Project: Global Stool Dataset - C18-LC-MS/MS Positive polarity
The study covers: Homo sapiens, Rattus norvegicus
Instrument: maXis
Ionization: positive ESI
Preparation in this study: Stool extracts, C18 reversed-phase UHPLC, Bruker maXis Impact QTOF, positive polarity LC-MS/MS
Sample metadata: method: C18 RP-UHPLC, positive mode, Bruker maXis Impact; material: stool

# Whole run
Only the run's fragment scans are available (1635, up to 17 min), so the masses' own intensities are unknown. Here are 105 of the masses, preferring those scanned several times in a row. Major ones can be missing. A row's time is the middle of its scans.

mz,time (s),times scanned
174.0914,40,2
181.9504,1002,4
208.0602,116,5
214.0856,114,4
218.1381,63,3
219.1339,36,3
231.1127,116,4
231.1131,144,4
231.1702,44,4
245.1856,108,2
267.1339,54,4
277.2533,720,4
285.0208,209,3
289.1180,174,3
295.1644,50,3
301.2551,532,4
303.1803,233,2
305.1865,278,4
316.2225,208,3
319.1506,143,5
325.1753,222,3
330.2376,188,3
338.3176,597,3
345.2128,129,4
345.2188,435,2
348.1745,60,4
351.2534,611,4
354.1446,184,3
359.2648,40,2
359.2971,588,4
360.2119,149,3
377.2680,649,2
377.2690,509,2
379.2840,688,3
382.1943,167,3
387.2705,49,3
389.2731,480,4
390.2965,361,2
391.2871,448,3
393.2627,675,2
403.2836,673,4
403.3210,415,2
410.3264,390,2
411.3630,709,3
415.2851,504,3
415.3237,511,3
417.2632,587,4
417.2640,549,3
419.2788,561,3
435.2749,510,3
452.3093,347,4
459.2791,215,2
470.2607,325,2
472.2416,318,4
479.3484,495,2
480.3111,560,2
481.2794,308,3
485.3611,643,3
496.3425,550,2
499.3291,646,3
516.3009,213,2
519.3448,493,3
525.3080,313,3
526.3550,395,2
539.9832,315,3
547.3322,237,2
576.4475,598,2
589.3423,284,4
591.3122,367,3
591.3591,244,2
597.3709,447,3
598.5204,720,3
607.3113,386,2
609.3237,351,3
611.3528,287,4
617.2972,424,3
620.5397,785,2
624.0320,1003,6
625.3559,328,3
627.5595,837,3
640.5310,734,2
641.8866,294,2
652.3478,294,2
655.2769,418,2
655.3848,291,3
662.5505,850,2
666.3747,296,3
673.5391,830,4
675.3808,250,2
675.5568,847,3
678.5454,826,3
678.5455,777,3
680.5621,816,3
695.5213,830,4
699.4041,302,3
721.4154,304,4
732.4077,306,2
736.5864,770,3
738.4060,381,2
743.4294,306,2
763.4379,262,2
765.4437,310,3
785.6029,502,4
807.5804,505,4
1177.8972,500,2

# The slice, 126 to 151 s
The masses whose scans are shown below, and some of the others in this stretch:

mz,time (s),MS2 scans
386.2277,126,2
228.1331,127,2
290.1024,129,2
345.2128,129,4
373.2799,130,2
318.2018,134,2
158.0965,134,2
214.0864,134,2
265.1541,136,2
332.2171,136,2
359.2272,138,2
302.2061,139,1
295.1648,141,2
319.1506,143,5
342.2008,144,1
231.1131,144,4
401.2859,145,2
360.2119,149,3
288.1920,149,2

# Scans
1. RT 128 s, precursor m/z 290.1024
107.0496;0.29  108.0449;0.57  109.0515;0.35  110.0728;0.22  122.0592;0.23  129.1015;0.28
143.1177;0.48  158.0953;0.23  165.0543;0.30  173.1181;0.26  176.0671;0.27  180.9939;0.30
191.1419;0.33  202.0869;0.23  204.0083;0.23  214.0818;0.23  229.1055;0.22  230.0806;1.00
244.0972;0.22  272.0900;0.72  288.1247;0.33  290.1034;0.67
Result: Best ion formula, uncertain: C15H16NO5+. A better scan would help confirm this. (p = 0.70).
Peak assignments:
- 290.1034 = precursor
- 272.0900 = C15H14NO4+ (loss of H2O)
- 244.0972 = C14H14NO3+ (loss of CH2O2)
- 230.0806 = C13H12NO3+ (loss of C2H4O2)
- 202.0869 = C12H12NO2+ (loss of C3H4O3)
- 165.0543 = C9H9O3+
- 158.0953 = C11H12N+
- 122.0592 = C7H8NO+
- 109.0515 = C3H9O4+
- 108.0449 = C6H6NO+
- 107.0496 = C7H7O+

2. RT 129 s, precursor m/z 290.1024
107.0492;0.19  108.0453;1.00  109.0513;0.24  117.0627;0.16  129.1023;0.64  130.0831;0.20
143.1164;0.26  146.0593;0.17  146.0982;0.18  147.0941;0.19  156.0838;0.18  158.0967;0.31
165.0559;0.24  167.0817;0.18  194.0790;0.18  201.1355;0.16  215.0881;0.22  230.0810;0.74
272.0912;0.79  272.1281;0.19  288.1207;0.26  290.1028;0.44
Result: Best ion formula, uncertain: C15H16NO5+. A better scan would help confirm this.

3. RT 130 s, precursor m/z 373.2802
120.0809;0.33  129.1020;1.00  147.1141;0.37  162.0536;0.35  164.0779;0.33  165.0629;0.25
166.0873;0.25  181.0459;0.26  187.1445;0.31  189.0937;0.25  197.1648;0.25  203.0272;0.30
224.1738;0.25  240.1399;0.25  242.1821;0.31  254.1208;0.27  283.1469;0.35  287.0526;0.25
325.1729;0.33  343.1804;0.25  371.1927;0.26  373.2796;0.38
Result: Best ion formula, uncertain: C18H37N4O4+. A better scan would help confirm this.

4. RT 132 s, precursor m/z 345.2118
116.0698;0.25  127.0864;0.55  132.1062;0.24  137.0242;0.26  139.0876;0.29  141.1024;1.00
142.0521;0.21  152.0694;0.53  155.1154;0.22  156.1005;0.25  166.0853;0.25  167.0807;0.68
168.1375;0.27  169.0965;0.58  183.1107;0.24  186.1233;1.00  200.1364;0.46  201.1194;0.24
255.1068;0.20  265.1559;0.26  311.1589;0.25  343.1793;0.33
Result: Likely formula C15H28N4O5 ([M+H]+, ion C15H29N4O5+). A better scan would help confirm this. (p = 0.81).
Possible structures for C15H28N4O5 [M+H]+ (probability):
- Asn-Val-Leu, CC(C)CC(NC(=O)C(NC(=O)C(N)CC(N)=O)C(C)C)C(=O)O 0.15
- Asn-Val-Ile, CCC(C)C(NC(=O)C(NC(=O)C(N)CC(N)=O)C(C)C)C(=O)O 0.04
- other 0.81
Peak assignments:
- 265.1559 = C14H21N2O3+
- 186.1233 = C8H16N3O2+
- 183.1107 = C4H15N4O4+
- 169.0965 = C8H13N2O2+
- 167.0807 = C8H11N2O2+
- 142.0521 = C6H8NO3+
- 141.1024 = C7H13N2O+
- 139.0876 = C7H11N2O+
- 137.0242 = C7H5O3+
- 127.0864 = C6H11N2O+

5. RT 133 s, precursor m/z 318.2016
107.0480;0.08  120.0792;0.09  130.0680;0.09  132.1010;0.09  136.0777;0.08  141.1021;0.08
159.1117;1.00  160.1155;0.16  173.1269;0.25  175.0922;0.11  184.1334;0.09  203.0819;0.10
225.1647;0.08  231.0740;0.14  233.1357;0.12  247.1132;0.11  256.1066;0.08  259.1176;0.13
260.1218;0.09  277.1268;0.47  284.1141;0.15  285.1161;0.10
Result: Best ion formula, uncertain: C14H28N3O5+. A better scan would help confirm this.

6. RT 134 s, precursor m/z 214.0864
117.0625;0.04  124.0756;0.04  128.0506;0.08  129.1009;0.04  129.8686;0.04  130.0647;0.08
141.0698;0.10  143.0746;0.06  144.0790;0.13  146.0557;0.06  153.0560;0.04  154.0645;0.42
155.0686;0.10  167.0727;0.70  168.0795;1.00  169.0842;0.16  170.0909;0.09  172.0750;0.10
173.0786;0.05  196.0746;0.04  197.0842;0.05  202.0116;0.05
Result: Likely formula C13H11NO2 ([M+H]+, ion C13H12NO2+).

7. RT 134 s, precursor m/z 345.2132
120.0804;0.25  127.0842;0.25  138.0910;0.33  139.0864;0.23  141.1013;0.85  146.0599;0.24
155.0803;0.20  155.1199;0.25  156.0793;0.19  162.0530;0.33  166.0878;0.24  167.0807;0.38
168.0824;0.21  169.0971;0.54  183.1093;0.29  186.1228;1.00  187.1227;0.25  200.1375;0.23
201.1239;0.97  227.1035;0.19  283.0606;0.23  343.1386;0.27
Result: Likely formula C15H28N4O5 ([M+H]+, ion C15H29N4O5+). A better scan would help confirm this. (p = 0.76).
Possible structures for C15H28N4O5 [M+H]+ (probability):
- Asn-Val-Leu, CC(C)CC(NC(=O)C(NC(=O)C(N)CC(N)=O)C(C)C)C(=O)O 0.14
- Asn-Val-Ile, CCC(C)C(NC(=O)C(NC(=O)C(N)CC(N)=O)C(C)C)C(=O)O 0.04
- other 0.82
Peak assignments:
- 227.1035 = C10H15N2O4+
- 201.1239 = C9H17N2O3+
- 187.1227 = C12H15N2+
- 186.1228 = C8H16N3O2+
- 183.1093 = C4H15N4O4+
- 169.0971 = C8H13N2O2+
- 168.0824 = C12H10N+
- 167.0807 = C8H11N2O2+
- 166.0878 = C9H12NO2+
- 155.1199 = C8H15N2O+
- 155.0803 = C7H11N2O2+
- 146.0599 = C9H8NO+
- 141.1013 = C7H13N2O+
- 139.0864 = C7H11N2O+
- 138.0910 = C8H12NO+
- 120.0804 = C8H10N+

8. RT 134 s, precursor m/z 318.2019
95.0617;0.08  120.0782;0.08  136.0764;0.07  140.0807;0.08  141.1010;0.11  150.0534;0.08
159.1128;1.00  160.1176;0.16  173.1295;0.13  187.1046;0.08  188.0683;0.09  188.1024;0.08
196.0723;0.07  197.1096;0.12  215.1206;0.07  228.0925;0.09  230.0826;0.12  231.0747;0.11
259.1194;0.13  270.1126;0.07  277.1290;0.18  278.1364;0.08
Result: Best ion formula, uncertain: C14H28N3O5+. A better scan would help confirm this. (p = 0.79).
Peak assignments:
- 215.1206 = C13H15N2O+
- 188.1024 = C7H14N3O3+
- 188.0683 = C6H10N3O4+
- 173.1295 = C8H17N2O2+
- 159.1128 = C7H15N2O2+
- 141.1010 = C7H13N2O+
- 140.0807 = C6H10N3O+
- 136.0764 = C8H10NO+
- 120.0782 = C3H10N3O2+
- 95.0617 = C5H7N2+

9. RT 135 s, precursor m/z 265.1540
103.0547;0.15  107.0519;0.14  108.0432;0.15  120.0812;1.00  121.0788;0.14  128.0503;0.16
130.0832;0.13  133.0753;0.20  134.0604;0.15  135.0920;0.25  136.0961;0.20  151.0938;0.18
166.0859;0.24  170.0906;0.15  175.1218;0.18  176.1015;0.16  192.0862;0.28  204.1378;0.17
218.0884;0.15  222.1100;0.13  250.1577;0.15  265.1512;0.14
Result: Best ion formula, uncertain: C14H21N2O3+. A better scan would help confirm this. (p = 0.72).
Peak assignments:
- 204.1378 = C13H18NO+ (loss of CH3NO2)
- 166.0859 = C9H12NO2+ (loss of C5H9NO)
- 136.0961 = C5H14NO3+
- 135.0920 = C8H11N2+
- 134.0604 = C8H8NO+
- 133.0753 = C8H9N2+
- 128.0503 = C9H6N+
- 120.0812 = C8H10N+
- 108.0432 = C6H6NO+
- 103.0547 = C8H7+

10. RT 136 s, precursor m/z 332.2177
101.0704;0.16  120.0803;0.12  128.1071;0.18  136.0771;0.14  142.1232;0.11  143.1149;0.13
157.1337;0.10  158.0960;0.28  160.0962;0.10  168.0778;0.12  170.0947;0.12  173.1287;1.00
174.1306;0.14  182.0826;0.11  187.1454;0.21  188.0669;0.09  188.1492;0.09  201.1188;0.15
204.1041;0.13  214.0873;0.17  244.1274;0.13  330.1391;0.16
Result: Likely formula C15H29N3O5 ([M+H]+, ion C15H30N3O5+). A better scan would help confirm this. (p = 0.85).
Peak assignments:
- 244.1274 = C10H18N3O4+ (loss of C5H12O)
- 204.1041 = C12H14NO2+
- 188.0669 = C6H10N3O4+
- 187.1454 = C9H19N2O2+
- 182.0826 = C9H12NO3+
- 173.1287 = C8H17N2O2+
- 168.0778 = C7H10N3O2+
- 160.0962 = C7H14NO3+
- 158.0960 = C11H12N+
- 157.1337 = C8H17N2O+
- 142.1232 = C8H16NO+
- 136.0771 = C8H10NO+
- 128.1071 = C7H14NO+
- 120.0803 = C8H10N+
- 101.0704 = C4H9N2O+

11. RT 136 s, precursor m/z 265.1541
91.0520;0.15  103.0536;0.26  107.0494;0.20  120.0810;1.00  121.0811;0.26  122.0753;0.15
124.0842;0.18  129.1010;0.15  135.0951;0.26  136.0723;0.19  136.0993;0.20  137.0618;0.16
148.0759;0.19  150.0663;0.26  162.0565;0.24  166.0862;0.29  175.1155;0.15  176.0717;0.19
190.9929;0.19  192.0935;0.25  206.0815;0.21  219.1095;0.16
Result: Best ion formula, uncertain: C14H21N2O3+. (p = 0.53).
Peak assignments:
- 206.0815 = C11H12NO3+ (loss of C3H9N)
- 176.0717 = C10H10NO2+ (loss of C4H11NO)
- 166.0862 = C9H12NO2+ (loss of C5H9NO)
- 162.0565 = C9H8NO2+
- 148.0759 = C9H10NO+
- 137.0618 = C8H9O2+
- 129.1010 = C6H13N2O+
- 120.0810 = C8H10N+
- 107.0494 = C7H7O+
- 103.0536 = C8H7+
- 91.0520 = C2H7N2O2+

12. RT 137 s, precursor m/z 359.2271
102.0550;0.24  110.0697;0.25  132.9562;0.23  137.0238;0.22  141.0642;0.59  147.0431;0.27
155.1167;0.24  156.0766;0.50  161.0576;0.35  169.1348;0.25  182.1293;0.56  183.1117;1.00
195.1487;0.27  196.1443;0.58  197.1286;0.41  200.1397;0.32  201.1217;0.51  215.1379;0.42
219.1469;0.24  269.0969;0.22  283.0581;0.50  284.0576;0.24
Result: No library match. No formula scored well. Fragments with one fitting formula: 102.0550 C4H8NO2+.

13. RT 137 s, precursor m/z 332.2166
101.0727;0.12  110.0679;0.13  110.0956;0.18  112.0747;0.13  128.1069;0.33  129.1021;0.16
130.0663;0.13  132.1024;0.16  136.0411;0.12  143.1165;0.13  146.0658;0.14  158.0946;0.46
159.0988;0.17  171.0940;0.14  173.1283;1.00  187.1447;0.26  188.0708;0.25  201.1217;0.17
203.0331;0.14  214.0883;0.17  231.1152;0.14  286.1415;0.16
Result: Likely formula C15H29N3O5 ([M+H]+, ion C15H30N3O5+). A better scan would help confirm this. (p = 0.82).
Peak assignments:
- 187.1447 = C9H19N2O2+
- 173.1283 = C8H17N2O2+
- 171.0940 = C11H11N2+
- 136.0411 = C7H6NO2+
- 132.1024 = C6H14NO2+
- 130.0663 = C9H8N+
- 129.1021 = C6H13N2O+
- 128.1069 = C7H14NO+
- 112.0747 = C6H10NO+
- 110.0956 = C7H12N+
- 101.0727 = C4H9N2O+

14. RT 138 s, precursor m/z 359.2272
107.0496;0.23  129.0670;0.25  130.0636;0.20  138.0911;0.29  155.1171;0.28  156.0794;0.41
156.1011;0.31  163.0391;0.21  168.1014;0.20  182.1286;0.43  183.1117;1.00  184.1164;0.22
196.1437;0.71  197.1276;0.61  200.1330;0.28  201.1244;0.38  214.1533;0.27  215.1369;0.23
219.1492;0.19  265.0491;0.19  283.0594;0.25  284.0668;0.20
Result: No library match. No formula scored well.

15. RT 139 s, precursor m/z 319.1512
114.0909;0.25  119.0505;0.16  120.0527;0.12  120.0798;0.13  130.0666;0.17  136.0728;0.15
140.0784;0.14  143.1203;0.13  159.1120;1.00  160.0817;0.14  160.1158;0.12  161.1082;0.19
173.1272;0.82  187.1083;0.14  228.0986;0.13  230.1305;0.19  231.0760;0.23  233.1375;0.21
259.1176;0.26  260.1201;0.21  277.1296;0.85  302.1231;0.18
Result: Best ion formula, uncertain: C14H19N6O3+. A better scan would help confirm this. (p = 0.71).
Peak assignments:
- 302.1231 = C14H16N5O3+ (loss of NH3)
- 277.1296 = C13H17N4O3+ (loss of CH2N2)
- 259.1176 = C13H15N4O2+ (loss of CH4N2O)
- 231.0760 = C12H11N2O3+ (loss of C2H8N4)
- 230.1305 = C13H16N3O+ (loss of CH3N3O2)
- 187.1083 = C8H15N2O3+
- 161.1082 = C10H13N2+
- 143.1203 = C7H15N2O+
- 136.0728 = C3H10N3O3+
- 130.0666 = C9H8N+
- 120.0798 = C8H10N+
- 119.0505 = C8H7O+
- 114.0909 = C6H12NO+

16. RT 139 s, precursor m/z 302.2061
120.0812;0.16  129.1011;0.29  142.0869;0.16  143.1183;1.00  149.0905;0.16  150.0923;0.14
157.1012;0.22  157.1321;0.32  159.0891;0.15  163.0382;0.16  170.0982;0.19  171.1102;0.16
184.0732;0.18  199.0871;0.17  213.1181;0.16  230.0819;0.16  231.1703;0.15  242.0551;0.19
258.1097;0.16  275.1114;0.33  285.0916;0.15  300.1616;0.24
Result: Best ion formula, uncertain: C14H28N3O4+. A better scan would help confirm this.

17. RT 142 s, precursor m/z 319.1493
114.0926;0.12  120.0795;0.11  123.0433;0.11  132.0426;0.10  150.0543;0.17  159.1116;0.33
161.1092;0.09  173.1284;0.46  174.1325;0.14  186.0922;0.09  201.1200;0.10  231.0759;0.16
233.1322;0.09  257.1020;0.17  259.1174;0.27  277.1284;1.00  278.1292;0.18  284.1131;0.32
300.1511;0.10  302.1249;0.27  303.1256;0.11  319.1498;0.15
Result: Best ion formula, uncertain: C14H19N6O3+. A better scan would help confirm this. (p = 0.72).
Peak assignments:
- 319.1498 = precursor
- 302.1249 = C14H16N5O3+ (loss of NH3)
- 284.1131 = C14H14N5O2+ (loss of H2O + NH3)
- 277.1284 = C13H17N4O3+ (loss of CH2N2)
- 259.1174 = C13H15N4O2+ (loss of CH4N2O)
- 257.1020 = C13H13N4O2+ (loss of CH6N2O)
- 231.0759 = C12H11N2O3+ (loss of C2H8N4)
- 161.1092 = C10H13N2+
- 132.0426 = C3H6N3O3+
- 120.0795 = C8H10N+
- 114.0926 = C6H12NO+

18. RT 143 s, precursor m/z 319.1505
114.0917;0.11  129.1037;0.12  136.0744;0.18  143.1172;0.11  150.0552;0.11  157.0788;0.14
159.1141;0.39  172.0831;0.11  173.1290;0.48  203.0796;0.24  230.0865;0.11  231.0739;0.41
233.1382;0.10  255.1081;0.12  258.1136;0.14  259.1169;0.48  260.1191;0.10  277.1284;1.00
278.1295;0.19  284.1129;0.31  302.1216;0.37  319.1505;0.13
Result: Best ion formula, uncertain: C14H19N6O3+. (p = 0.74).
Peak assignments:
- 319.1505 = precursor
- 284.1129 = C14H14N5O2+ (loss of H2O + NH3)
- 277.1284 = C13H17N4O3+ (loss of CH2N2)
- 172.0831 = C5H10N5O2+
- 159.1141 = C7H15N2O2+
- 150.0552 = C8H8NO2+
- 129.1037 = C6H13N2O+
- 114.0917 = C6H12NO+

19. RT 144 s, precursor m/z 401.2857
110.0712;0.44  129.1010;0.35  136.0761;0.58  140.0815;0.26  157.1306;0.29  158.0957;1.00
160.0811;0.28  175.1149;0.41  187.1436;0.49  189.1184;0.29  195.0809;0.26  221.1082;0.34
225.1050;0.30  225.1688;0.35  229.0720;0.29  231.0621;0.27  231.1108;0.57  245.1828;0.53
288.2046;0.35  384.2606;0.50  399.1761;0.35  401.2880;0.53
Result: Likely formula C18H36N6O4 ([M+H]+, ion C18H37N6O4+). A better scan would help confirm this. (p = 0.74).
Peak assignments:
- 401.2880 = precursor
- 384.2606 = C18H34N5O4+ (loss of NH3)
- 288.2046 = C12H26N5O3+
- 231.1108 = C8H15N4O4+
- 225.1688 = C6H21N6O3+
- 195.0809 = C14H11O+
- 158.0957 = C11H12N+
- 140.0815 = C6H10N3O+
- 136.0761 = C8H10NO+
- 110.0712 = C5H8N3+

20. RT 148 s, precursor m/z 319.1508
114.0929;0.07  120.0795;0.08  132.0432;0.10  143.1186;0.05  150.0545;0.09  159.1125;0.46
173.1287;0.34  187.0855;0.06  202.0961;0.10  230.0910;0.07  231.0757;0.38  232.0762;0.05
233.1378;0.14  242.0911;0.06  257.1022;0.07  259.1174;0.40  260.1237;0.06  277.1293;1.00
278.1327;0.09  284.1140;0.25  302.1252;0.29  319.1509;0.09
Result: Best ion formula, uncertain: C14H19N6O3+. (p = 0.74).
Peak assignments:
- 319.1509 = precursor
- 302.1252 = C14H16N5O3+ (loss of NH3)
- 284.1140 = C14H14N5O2+ (loss of H2O + NH3)
- 277.1293 = C13H17N4O3+ (loss of CH2N2)
- 259.1174 = C13H15N4O2+ (loss of CH4N2O)
- 257.1022 = C13H13N4O2+ (loss of CH6N2O)
- 242.0911 = C13H12N3O2+ (loss of CH7N3O)
- 231.0757 = C12H11N2O3+ (loss of C2H8N4)
- 230.0910 = C12H12N3O2+ (loss of C2H7N3O)
- 159.1125 = C7H15N2O2+
- 150.0545 = C8H8NO2+
- 143.1186 = C7H15N2O+
- 120.0795 = C8H10N+
- 114.0929 = C6H12NO+

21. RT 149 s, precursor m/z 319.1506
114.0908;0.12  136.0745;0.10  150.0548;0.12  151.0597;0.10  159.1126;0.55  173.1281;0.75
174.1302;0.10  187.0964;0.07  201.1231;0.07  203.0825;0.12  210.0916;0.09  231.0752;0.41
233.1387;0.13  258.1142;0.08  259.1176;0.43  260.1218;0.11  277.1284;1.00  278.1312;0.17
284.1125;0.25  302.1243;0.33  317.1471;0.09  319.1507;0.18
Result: Best ion formula, uncertain: C14H19N6O3+. (p = 0.74).
Peak assignments:
- 302.1243 = C14H16N5O3+ (loss of NH3)
- 284.1125 = C14H14N5O2+ (loss of H2O + NH3)
- 277.1284 = C13H17N4O3+ (loss of CH2N2)
- 259.1176 = C13H15N4O2+ (loss of CH4N2O)
- 231.0752 = C12H11N2O3+ (loss of C2H8N4)
- 203.0825 = C11H11N2O2+
- 159.1126 = C7H15N2O2+
- 150.0548 = C8H8NO2+
- 114.0908 = C6H12NO+

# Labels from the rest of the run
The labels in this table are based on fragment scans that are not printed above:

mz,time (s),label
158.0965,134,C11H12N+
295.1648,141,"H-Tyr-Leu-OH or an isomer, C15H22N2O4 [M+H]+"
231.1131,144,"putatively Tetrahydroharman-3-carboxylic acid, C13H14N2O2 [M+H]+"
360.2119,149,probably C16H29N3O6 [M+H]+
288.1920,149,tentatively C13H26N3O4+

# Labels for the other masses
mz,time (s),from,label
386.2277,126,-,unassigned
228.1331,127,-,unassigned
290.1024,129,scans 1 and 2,tentatively C15H16NO5+
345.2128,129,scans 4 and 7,probably C15H28N4O5 [M+H]+
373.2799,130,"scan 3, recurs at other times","tentatively C18H37N4O4+ (perhaps background, or a peak's tail)"
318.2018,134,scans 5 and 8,tentatively C14H28N3O5+
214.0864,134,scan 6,probably C13H11NO2 [M+H]+
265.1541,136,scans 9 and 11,tentatively C14H21N2O3+
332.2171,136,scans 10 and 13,probably C15H29N3O5 [M+H]+
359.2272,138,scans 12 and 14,unassigned
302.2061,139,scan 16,tentatively C14H28N3O4+
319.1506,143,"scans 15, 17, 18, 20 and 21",tentatively C14H19N6O3+
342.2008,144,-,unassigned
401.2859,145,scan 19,probably C18H36N6O4 [M+H]+